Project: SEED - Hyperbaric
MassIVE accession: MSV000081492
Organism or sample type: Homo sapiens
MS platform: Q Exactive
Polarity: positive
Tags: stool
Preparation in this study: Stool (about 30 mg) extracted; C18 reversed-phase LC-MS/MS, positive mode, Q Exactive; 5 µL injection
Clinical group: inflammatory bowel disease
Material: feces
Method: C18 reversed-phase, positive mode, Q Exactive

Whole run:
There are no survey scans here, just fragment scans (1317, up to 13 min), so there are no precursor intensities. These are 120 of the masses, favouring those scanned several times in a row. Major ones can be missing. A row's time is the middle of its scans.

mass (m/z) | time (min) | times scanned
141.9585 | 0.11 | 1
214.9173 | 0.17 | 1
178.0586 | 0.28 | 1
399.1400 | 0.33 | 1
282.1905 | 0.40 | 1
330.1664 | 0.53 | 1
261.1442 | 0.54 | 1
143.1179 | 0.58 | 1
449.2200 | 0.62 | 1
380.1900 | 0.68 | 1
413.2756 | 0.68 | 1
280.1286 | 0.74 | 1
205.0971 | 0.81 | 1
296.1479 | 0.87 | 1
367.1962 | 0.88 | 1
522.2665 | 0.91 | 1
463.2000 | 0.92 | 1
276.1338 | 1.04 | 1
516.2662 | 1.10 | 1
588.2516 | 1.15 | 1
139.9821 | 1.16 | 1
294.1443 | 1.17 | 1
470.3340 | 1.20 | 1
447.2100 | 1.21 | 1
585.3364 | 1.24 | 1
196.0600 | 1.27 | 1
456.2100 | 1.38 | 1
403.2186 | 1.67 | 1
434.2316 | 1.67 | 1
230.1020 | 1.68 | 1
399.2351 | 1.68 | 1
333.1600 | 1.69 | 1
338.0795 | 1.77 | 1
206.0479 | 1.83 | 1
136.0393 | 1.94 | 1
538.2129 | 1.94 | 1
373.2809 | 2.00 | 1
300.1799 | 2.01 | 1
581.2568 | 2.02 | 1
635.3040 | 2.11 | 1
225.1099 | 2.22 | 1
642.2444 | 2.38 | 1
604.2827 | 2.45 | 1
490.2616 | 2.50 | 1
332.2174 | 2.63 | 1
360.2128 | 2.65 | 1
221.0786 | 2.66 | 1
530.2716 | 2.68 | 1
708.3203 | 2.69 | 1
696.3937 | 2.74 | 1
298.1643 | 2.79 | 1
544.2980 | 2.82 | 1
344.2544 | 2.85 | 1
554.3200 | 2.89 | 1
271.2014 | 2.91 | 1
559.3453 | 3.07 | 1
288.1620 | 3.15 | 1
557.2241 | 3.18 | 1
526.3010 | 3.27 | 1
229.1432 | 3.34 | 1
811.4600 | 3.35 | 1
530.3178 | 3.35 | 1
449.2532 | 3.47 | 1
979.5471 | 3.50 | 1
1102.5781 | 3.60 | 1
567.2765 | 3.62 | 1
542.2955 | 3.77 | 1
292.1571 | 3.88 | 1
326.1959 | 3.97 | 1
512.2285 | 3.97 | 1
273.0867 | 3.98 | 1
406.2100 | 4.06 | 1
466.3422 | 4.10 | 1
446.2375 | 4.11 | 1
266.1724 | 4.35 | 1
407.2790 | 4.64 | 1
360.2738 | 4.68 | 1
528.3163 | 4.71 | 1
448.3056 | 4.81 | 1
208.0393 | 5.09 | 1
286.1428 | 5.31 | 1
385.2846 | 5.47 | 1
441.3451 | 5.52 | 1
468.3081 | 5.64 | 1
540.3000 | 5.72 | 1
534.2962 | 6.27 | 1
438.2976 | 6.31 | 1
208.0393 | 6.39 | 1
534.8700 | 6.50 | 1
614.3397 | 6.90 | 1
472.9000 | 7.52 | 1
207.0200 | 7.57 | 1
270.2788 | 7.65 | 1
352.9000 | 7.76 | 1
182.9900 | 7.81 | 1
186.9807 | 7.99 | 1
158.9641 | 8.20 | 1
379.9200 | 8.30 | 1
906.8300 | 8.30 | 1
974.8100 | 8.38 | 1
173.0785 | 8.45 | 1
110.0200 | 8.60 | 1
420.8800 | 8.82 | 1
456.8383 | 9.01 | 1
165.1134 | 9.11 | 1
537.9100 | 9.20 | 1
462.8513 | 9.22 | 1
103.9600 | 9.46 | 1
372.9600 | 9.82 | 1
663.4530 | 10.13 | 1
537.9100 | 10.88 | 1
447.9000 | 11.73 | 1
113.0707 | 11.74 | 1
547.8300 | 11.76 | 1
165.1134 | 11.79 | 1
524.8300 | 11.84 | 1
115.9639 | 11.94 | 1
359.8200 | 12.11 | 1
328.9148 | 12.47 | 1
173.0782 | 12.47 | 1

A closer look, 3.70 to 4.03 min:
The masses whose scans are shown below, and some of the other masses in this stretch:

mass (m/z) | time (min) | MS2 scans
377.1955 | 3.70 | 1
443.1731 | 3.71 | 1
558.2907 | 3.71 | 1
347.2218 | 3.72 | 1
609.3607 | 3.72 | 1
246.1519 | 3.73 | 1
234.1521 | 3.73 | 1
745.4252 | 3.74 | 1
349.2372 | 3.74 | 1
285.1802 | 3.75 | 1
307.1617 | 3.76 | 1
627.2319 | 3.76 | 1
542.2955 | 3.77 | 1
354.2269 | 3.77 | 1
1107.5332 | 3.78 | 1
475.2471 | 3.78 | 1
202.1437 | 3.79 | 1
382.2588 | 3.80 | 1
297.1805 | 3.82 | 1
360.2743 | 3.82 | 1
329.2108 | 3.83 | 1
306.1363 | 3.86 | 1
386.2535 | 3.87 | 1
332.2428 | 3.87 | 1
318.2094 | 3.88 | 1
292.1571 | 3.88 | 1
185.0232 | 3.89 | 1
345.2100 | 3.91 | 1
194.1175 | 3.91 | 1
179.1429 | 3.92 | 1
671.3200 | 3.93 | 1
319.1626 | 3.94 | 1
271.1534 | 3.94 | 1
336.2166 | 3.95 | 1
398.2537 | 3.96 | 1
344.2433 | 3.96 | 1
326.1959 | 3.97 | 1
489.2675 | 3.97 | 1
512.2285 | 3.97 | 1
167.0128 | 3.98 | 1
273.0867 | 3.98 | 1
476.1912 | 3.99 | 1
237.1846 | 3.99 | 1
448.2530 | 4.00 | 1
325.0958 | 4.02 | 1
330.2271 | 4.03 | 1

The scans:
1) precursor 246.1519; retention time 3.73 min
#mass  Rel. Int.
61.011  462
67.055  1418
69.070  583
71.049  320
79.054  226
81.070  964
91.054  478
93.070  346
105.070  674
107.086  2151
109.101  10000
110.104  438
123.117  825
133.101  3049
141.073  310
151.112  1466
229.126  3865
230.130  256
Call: Composition C12H24NO2S+; not identified further.
Peak formulas, by exact mass:
229.126: C12H21O2S+
151.112: C10H15O+
133.101: C10H13+
123.117: C9H15+
109.101: C8H13+
107.086: C8H11+
105.070: C8H9+
91.054: C7H7+
81.070: C6H9+
69.070: C5H9+
67.055: C5H7+
61.011: C2H5S+

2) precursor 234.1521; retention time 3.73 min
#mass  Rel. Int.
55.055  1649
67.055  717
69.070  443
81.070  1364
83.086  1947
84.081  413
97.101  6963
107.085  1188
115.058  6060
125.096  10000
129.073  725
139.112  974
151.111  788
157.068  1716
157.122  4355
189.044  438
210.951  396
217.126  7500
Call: Likely formula C11H20O2S ([M+NH4]+, ion C11H24NO2S+).
Peak formulas, by exact mass:
217.126: C11H21O2S+
157.122: C9H17O2+
157.068: C8H13OS+
151.111: C10H15O+
139.112: C9H15O+
129.073: C7H13S+
125.096: C8H13O+
115.058: C6H11S+
107.085: C8H11+
97.101: C7H13+
83.086: C6H11+
81.070: C6H9+
69.070: C5H9+
67.055: C5H7+
55.055: C4H7+

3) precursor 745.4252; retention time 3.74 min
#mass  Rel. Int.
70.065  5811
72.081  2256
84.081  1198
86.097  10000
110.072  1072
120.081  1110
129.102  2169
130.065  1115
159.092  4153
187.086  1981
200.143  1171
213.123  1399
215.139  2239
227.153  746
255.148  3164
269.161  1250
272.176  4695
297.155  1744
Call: Ion formula probably C36H57N8O9+.
Peak formulas, by exact mass:
272.176: C16H22N3O+
269.161: C12H21N4O3+
215.139: C10H19N2O3+
213.123: C10H17N2O3+
200.143: C14H18N+
187.086: C11H11N2O+
159.092: C10H11N2+
130.065: C9H8N+
129.102: C6H13N2O+
120.081: C8H10N+
110.072: C5H8N3+
86.097: C5H12N+
84.081: C5H10N+
72.081: C4H10N+
70.065: C4H8N+

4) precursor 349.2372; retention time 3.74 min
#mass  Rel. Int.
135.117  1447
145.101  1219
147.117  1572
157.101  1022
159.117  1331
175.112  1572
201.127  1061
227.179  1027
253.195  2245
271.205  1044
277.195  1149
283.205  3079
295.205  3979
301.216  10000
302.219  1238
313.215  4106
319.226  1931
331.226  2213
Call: Composition C21H33O4+; not identified further.
Peak formulas, by exact mass:
331.226: C21H31O3+
319.226: C20H31O3+
313.215: C21H29O2+
301.216: C20H29O2+
295.205: C21H27O+
283.205: C20H27O+
277.195: C21H25+
271.205: C19H27O+
253.195: C19H25+
227.179: C17H23+
201.127: C14H17O+
175.112: C12H15O+
159.117: C12H15+
157.101: C12H13+
147.117: C11H15+
145.101: C11H13+
135.117: C10H15+

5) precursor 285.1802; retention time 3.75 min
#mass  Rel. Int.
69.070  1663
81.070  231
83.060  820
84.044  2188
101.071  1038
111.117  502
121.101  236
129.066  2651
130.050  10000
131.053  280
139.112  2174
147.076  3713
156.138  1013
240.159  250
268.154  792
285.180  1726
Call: Composition C14H25N2O4+; not identified further. Likely class: Carboxylic acids and derivatives.
Peak formulas, by exact mass:
285.180: C14H25N2O4+ (precursor)
268.154: C14H22NO4+
156.138: C9H18NO+
147.076: C5H11N2O3+
139.112: C9H15O+
130.050: C5H8NO3+
129.066: C5H9N2O2+
111.117: C8H15+
101.071: C4H9N2O+
84.044: C4H6NO+
83.060: C4H7N2+
69.070: C5H9+

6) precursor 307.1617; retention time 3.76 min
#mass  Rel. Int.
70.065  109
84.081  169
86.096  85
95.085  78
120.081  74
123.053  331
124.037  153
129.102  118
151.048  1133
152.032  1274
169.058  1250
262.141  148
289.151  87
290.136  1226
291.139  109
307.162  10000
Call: Level 3: related to the [M+Na]+ ion of a known compound, CCCC(=O)NC(CCC(N)=O)C(=O)O, with +C5H8 (+68.0626 Da). Likely C14H24N2O4, observed as [M+Na]+.
Peak formulas, by exact mass:
307.162: C14H24N2NaO4+ (precursor)
290.136: C14H21NNaO4+
262.141: C13H21NNaO3+
169.058: C5H10N2NaO3+
152.032: C5H7NNaO3+
151.048: C5H8N2NaO2+
124.037: C4H7NNaO2+
123.053: C4H8N2NaO+

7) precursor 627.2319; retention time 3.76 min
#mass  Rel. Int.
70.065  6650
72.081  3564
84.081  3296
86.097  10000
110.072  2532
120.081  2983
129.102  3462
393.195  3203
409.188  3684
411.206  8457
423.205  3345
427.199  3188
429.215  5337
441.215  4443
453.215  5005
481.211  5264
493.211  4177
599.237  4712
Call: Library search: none. Formula: undetermined. Precursor loses CO to 599.237. Small ions: 129.102 C6H13N2O+, 120.081 C8H10N+, 86.097 C5H12N+, 84.081 C5H10N+, 72.081 C4H10N+, 70.065 C4H8N+. Possible markers: 120.081 (phenylalanine immonium), 86.097 (leucine or isoleucine immonium), 84.081 (lysine or pipecolate immonium).

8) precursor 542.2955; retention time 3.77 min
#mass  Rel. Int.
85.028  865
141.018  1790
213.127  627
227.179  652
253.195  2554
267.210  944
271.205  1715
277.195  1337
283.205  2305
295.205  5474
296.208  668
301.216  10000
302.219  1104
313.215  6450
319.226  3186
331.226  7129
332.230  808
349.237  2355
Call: Likely formula C27H40O10 ([M+NH4]+, ion C27H44NO10+).
Ranked candidates for C27H40O10 [M+NH4]+:
CC12CC(=O)C3C(CCC4CC(O)CCC43C)C1CCC2C(=O)COC1OC(C(=O)O)C(O)C(O)C1O, p=0.14
CC12CCC(=O)CC1CCC1C2CCC2(C)C1CCC2(O)C(=O)COC1OC(C(=O)O)C(O)C(O)C1O (in silico), p=0.07
CC12CC(=O)C3C(CCC4CC(OC5OC(C(=O)O)C(O)C(O)C5O)CCC43C)C1CCC2C(=O)CO, p=0.05
other, p=0.74
Peak formulas, by exact mass:
349.237: C21H33O4+
331.226: C21H31O3+
319.226: C20H31O3+
313.215: C21H29O2+
301.216: C20H29O2+
295.205: C21H27O+
283.205: C20H27O+
277.195: C21H25+
271.205: C19H27O+
267.210: C20H27+
253.195: C19H25+
227.179: C17H23+
213.127: C15H17O+
141.018: C6H5O4+
85.028: C4H5O2+

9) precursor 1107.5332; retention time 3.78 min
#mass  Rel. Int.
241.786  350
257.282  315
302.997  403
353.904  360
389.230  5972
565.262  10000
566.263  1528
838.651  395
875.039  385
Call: Ion formula probably C54H84NaO22+. This ion alone may not settle the call. Much of the strong signal is not assigned to this ion.

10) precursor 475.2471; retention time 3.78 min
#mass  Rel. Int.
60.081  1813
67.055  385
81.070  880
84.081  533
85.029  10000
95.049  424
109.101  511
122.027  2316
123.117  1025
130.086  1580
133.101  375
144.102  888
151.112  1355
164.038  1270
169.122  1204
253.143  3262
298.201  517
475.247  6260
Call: Likely formula C22H38N2O7S ([M+H]+, ion C22H39N2O7S+).
Ranked candidates for C22H38N2O7S [M+H]+:
CCCCCC=CC(CC(=O)OC(CC(=O)[O-])C[N+](C)(C)C)SCC(NC(C)=O)C(=O)O (in silico), p=0.15
other, p=0.85
Peak formulas, by exact mass:
475.247: C22H39N2O7S+ (precursor)
298.201: C16H28NO4+
253.143: C14H21O4+
169.122: C10H17O2+
164.038: C5H10NO3S+
151.112: C10H15O+
144.102: C7H14NO2+
130.086: C6H12NO2+
123.117: C9H15+
122.027: C3H8NO2S+
109.101: C8H13+
95.049: C6H7O+
85.029: C4H5O2+
84.081: C5H10N+
81.070: C6H9+
60.081: C3H10N+

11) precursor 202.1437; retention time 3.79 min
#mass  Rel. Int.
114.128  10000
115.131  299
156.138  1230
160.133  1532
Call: [M+H]+ of C10H19NO3, probably N-Acetylaminooctanoic acid, CCCCCCC(NC(C)=O)C(=O)O. Likely class: Carboxylic acids and derivatives.
Ranked candidates for C10H19NO3 [M+H]+:
N-Acetylaminooctanoic acid, CCCCCCC(NC(C)=O)C(=O)O, p=0.73
other, p=0.27
Peak formulas, by exact mass:
160.133: C8H18NO2+
156.138: C9H18NO+
114.128: C7H16N+

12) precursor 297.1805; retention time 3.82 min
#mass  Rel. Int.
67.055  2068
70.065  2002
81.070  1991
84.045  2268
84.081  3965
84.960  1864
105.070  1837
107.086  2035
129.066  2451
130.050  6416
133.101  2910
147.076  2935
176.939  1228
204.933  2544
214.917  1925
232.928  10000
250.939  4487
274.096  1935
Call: Likely formula C15H24N2O4 ([M+H]+, ion C15H25N2O4+). Likely class: Carboxylic acids and derivatives.
Peak formulas, by exact mass:
147.076: C5H11N2O3+
133.101: C10H13+
130.050: C5H8NO3+
129.066: C5H9N2O2+
107.086: C8H11+
105.070: C8H9+
84.081: C5H10N+
84.045: C4H6NO+
81.070: C6H9+
70.065: C4H8N+
67.055: C5H7+

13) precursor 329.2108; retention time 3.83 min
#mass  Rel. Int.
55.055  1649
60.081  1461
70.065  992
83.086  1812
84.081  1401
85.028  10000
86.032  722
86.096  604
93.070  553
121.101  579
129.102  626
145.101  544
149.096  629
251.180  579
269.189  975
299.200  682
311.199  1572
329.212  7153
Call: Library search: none. Formula: undetermined. Small ions: 149.096 C10H13O+, 145.101 C11H13+, 129.102 C6H13N2O+, 121.101 C9H13+, 93.070 C7H9+, 86.096 C5H12N+, 85.028 C4H5O2+, 84.081 C5H10N+, 83.086 C6H11+, 70.065 C4H8N+, 60.081 C3H10N+, 55.055 C4H7+. Possible markers: 85.028 (the acylcarnitine marker).

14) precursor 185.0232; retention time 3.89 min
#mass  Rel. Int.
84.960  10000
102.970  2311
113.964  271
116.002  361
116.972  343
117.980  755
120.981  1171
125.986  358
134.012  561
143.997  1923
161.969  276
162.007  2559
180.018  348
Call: Probably not a sample metabolite as such: calcium adduct ion, CaC5H9N2O3+.

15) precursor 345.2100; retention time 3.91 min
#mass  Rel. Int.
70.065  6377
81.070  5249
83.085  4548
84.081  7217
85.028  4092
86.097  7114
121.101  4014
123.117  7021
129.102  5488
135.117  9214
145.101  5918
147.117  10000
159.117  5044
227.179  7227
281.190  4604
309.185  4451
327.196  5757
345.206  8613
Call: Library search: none. Formula: undetermined. Small ions: 159.117 C12H15+, 147.117 C11H15+, 145.101 C11H13+, 135.117 C10H15+, 129.102 C6H13N2O+, 123.117 C9H15+, 121.101 C9H13+, 86.097 C5H12N+, 85.028 C4H5O2+, 84.081 C5H10N+, 83.085 C6H11+, 81.070 C6H9+, 70.065 C4H8N+. Possible markers: 86.097 (leucine or isoleucine immonium), 84.081 (lysine or pipecolate immonium), 70.065 (proline immonium).

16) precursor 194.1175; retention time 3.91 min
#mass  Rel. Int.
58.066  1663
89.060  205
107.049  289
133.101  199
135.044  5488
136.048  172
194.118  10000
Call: Tentatively (4-carboxyphenyl)methyl-trimethylazanium, C[N+](C)(C)Cc1ccc(C(=O)O)cc1 (C11H16NO2, [M]+).
Ranked candidates for C11H16NO2 [M]+:
(4-carboxyphenyl)methyl-trimethylazanium, C[N+](C)(C)Cc1ccc(C(=O)O)cc1, p=0.58
(3-carboxyphenyl)methyl-trimethylazanium, C[N+](C)(C)Cc1cccc(C(=O)O)c1, p=0.06
other, p=0.36
Peak formulas, by exact mass:
194.118: C11H16NO2+ (precursor)
135.044: C8H7O2+
107.049: C7H7O+
58.066: C3H8N+

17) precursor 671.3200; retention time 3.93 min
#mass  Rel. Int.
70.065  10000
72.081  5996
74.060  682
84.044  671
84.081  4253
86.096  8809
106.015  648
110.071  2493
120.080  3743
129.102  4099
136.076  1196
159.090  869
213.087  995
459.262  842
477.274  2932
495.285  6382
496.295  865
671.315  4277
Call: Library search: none. Formula: undetermined. Small ions: 136.076 C8H10NO+, 129.102 C6H13N2O+, 120.080 C8H10N+, 110.071 C5H8N3+, 86.096 C5H12N+, 84.081 C5H10N+, 84.044 C4H6NO+, 74.060 C3H8NO+, 72.081 C4H10N+, 70.065 C4H8N+. Possible markers: 120.080 (phenylalanine immonium), 110.071 (histidine immonium), 86.096 (leucine or isoleucine immonium).

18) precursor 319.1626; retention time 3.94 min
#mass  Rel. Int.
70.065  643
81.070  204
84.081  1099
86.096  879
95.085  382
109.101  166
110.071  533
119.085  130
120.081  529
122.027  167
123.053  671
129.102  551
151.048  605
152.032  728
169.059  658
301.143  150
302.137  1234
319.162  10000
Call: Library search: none. Candidate ion formulas, none certain: C15H24N2NaO4+ 0.68. Top candidate: [M+Na]+ of C15H24N2O4. Assuming C15H24N2NaO4+: assigned product ions: 302.137 C15H21NNaO4+, 169.059 C5H10N2NaO3+, 152.032 C5H7NNaO3+, 151.048 C5H8N2NaO2+, 129.102 C6H13N2O+, 123.053 C4H8N2NaO+, 120.081 C8H10N+, 119.085 C9H11+, 109.101 C8H13+, 95.085 C7H11+, 86.096 C5H12N+, 84.081 C5H10N+, 81.070 C6H9+, 70.065 C4H8N+. Precursor loses NH3 to 302.137.

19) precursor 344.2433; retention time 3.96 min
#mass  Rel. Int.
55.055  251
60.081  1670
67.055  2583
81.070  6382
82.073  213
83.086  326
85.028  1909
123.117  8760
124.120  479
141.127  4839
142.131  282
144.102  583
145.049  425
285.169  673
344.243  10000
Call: Likely formula C18H33NO5 ([M+H]+, ion C18H34NO5+).
Peak formulas, by exact mass:
344.243: C18H34NO5+ (precursor)
285.169: C15H25O5+
145.049: C6H9O4+
144.102: C7H14NO2+
141.127: C9H17O+
123.117: C9H15+
85.028: C4H5O2+
81.070: C6H9+
67.055: C5H7+
60.081: C3H10N+

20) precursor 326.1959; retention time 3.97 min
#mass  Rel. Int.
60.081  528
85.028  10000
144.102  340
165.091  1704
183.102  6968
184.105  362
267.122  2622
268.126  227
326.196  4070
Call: Level 3: CAR 10:3;O | C17H27NO5 | [M+H]+.
Peak formulas, by exact mass:
326.196: C17H28NO5+ (precursor)
267.122: C14H19O5+
183.102: C10H15O3+
165.091: C10H13O2+
85.028: C4H5O2+
60.081: C3H10N+

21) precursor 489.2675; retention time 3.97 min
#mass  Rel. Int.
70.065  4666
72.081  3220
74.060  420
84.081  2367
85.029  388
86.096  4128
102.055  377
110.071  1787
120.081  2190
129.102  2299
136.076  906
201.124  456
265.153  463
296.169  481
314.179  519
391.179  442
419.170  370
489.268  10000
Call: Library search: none. Formula: undetermined. Small ions: 136.076 C8H10NO+, 129.102 C6H13N2O+, 120.081 C8H10N+, 110.071 C5H8N3+, 102.055 C4H8NO2+, 86.096 C5H12N+, 85.029 C4H5O2+, 84.081 C5H10N+, 74.060 C3H8NO+, 72.081 C4H10N+, 70.065 C4H8N+. Possible markers: 136.076 (tyrosine immonium), 120.081 (phenylalanine immonium), 110.071 (histidine immonium).

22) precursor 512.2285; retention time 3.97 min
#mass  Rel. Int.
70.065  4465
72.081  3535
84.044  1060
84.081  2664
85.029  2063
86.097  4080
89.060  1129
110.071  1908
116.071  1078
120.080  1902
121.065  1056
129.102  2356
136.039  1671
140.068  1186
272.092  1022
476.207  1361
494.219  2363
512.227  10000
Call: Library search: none. Candidate ion formulas, none certain: C29H30N5O4+ 0.33. Precursor loses H2O to 494.219, 2 H2O to 476.207. Small ions: 129.102 C6H13N2O+, 121.065 C8H9O+, 120.080 C8H10N+, 116.071 C5H10NO2+, 110.071 C5H8N3+, 89.060 C4H9O2+, 86.097 C5H12N+, 85.029 C4H5O2+, 84.081 C5H10N+, 84.044 C4H6NO+, 72.081 C4H10N+, 70.065 C4H8N+. Possible markers: 120.080 (phenylalanine immonium), 110.071 (histidine immonium), 89.060 (polyethylene glycol unit).

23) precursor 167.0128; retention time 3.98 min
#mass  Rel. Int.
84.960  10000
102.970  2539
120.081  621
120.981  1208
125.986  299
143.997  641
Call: Reads as inorganic or metal-containing ion.

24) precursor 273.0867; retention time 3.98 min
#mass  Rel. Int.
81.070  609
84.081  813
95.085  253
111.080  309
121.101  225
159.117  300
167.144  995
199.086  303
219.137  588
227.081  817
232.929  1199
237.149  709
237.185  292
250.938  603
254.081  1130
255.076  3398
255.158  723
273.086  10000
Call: Likely formula C14H12N2O4 ([M+H]+, ion C14H13N2O4+).

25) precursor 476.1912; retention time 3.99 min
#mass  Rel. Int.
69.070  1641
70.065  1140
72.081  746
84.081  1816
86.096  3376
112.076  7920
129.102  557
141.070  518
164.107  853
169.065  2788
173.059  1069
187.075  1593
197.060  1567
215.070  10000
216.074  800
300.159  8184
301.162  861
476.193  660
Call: Likely formula C24H29NO9 ([M+H]+, ion C24H30NO9+).
Peak formulas, by exact mass:
476.193: C24H30NO9+ (precursor)
300.159: C18H22NO3+
215.070: C13H11O3+
197.060: C13H9O2+
187.075: C12H11O2+
173.059: C11H9O2+
169.065: C12H9O+
164.107: C10H14NO+
141.070: C11H9+
112.076: C6H10NO+
86.096: C5H12N+
84.081: C5H10N+
72.081: C4H10N+
70.065: C4H8N+
69.070: C5H9+

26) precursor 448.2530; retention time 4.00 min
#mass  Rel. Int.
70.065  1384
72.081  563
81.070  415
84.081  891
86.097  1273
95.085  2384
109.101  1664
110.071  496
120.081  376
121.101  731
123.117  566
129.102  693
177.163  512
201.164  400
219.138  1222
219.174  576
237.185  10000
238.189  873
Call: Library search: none. Formula: undetermined. Small ions: 129.102 C6H13N2O+, 123.117 C9H15+, 121.101 C9H13+, 109.101 C8H13+, 95.085 C7H11+, 86.097 C5H12N+, 84.081 C5H10N+, 72.081 C4H10N+, 70.065 C4H8N+.

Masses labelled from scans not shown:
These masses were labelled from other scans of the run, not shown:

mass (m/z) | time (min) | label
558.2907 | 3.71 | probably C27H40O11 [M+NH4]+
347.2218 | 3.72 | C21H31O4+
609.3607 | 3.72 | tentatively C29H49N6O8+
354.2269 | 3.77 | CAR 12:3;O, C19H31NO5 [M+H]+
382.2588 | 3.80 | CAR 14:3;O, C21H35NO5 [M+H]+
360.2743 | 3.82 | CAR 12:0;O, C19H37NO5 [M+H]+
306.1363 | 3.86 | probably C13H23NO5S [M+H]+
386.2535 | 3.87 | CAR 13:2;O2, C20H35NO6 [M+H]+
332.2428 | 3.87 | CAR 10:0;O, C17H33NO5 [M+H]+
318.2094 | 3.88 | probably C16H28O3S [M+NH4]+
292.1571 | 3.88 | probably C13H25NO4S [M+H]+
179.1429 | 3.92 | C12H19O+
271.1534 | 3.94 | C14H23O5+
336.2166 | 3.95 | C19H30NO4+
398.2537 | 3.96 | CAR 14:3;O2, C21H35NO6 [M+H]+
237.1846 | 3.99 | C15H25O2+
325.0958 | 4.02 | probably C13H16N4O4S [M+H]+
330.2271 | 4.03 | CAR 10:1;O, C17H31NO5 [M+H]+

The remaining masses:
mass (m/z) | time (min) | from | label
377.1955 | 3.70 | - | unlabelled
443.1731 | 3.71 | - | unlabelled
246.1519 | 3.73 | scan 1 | C12H24NO2S+
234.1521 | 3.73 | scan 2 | probably C11H20O2S [M+NH4]+
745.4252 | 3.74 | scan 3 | tentatively C36H57N8O9+
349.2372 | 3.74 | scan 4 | C21H33O4+
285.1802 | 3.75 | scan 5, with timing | probably [M+H]+ of the molecule that gives 307.1617 (C14H24N2O4)
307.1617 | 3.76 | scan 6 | probably C14H24N2O4 [M+Na]+
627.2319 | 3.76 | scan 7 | unlabelled
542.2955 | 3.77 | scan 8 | probably C27H40O10 [M+NH4]+
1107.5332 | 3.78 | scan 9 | tentatively C54H84NaO22+ (the spectrum may be mixed)
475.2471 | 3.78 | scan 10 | probably C22H38N2O7S [M+H]+
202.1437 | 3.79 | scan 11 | likely N-Acetylaminooctanoic acid, C10H19NO3 [M+H]+
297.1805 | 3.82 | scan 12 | probably C15H24N2O4 [M+H]+
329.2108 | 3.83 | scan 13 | unlabelled
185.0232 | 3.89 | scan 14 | probably a calcium adduct ion
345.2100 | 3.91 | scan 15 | unlabelled
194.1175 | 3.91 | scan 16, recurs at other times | tentatively (4-carboxyphenyl)methyl-trimethylazanium, C11H16NO2 [M]+, usually a lab contaminant (perhaps background, or a peak's tail)
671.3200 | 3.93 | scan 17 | unlabelled
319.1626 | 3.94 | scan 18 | unlabelled
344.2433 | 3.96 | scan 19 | probably C18H33NO5 [M+H]+
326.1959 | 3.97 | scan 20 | CAR 10:3;O, C17H27NO5 [M+H]+
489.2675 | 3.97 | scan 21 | unlabelled
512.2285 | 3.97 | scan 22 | unlabelled
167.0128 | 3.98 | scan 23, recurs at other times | probably an inorganic or metal-containing ion (perhaps background, or a peak's tail)
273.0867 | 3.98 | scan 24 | probably C14H12N2O4 [M+H]+
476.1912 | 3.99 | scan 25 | probably C24H29NO9 [M+H]+
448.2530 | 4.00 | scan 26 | unlabelled

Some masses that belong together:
- At 3.76 min, 2 masses probably come from one molecule, C14H24N2O4: 307.1617 [M+Na]+ and 285.1802 [M+H]+.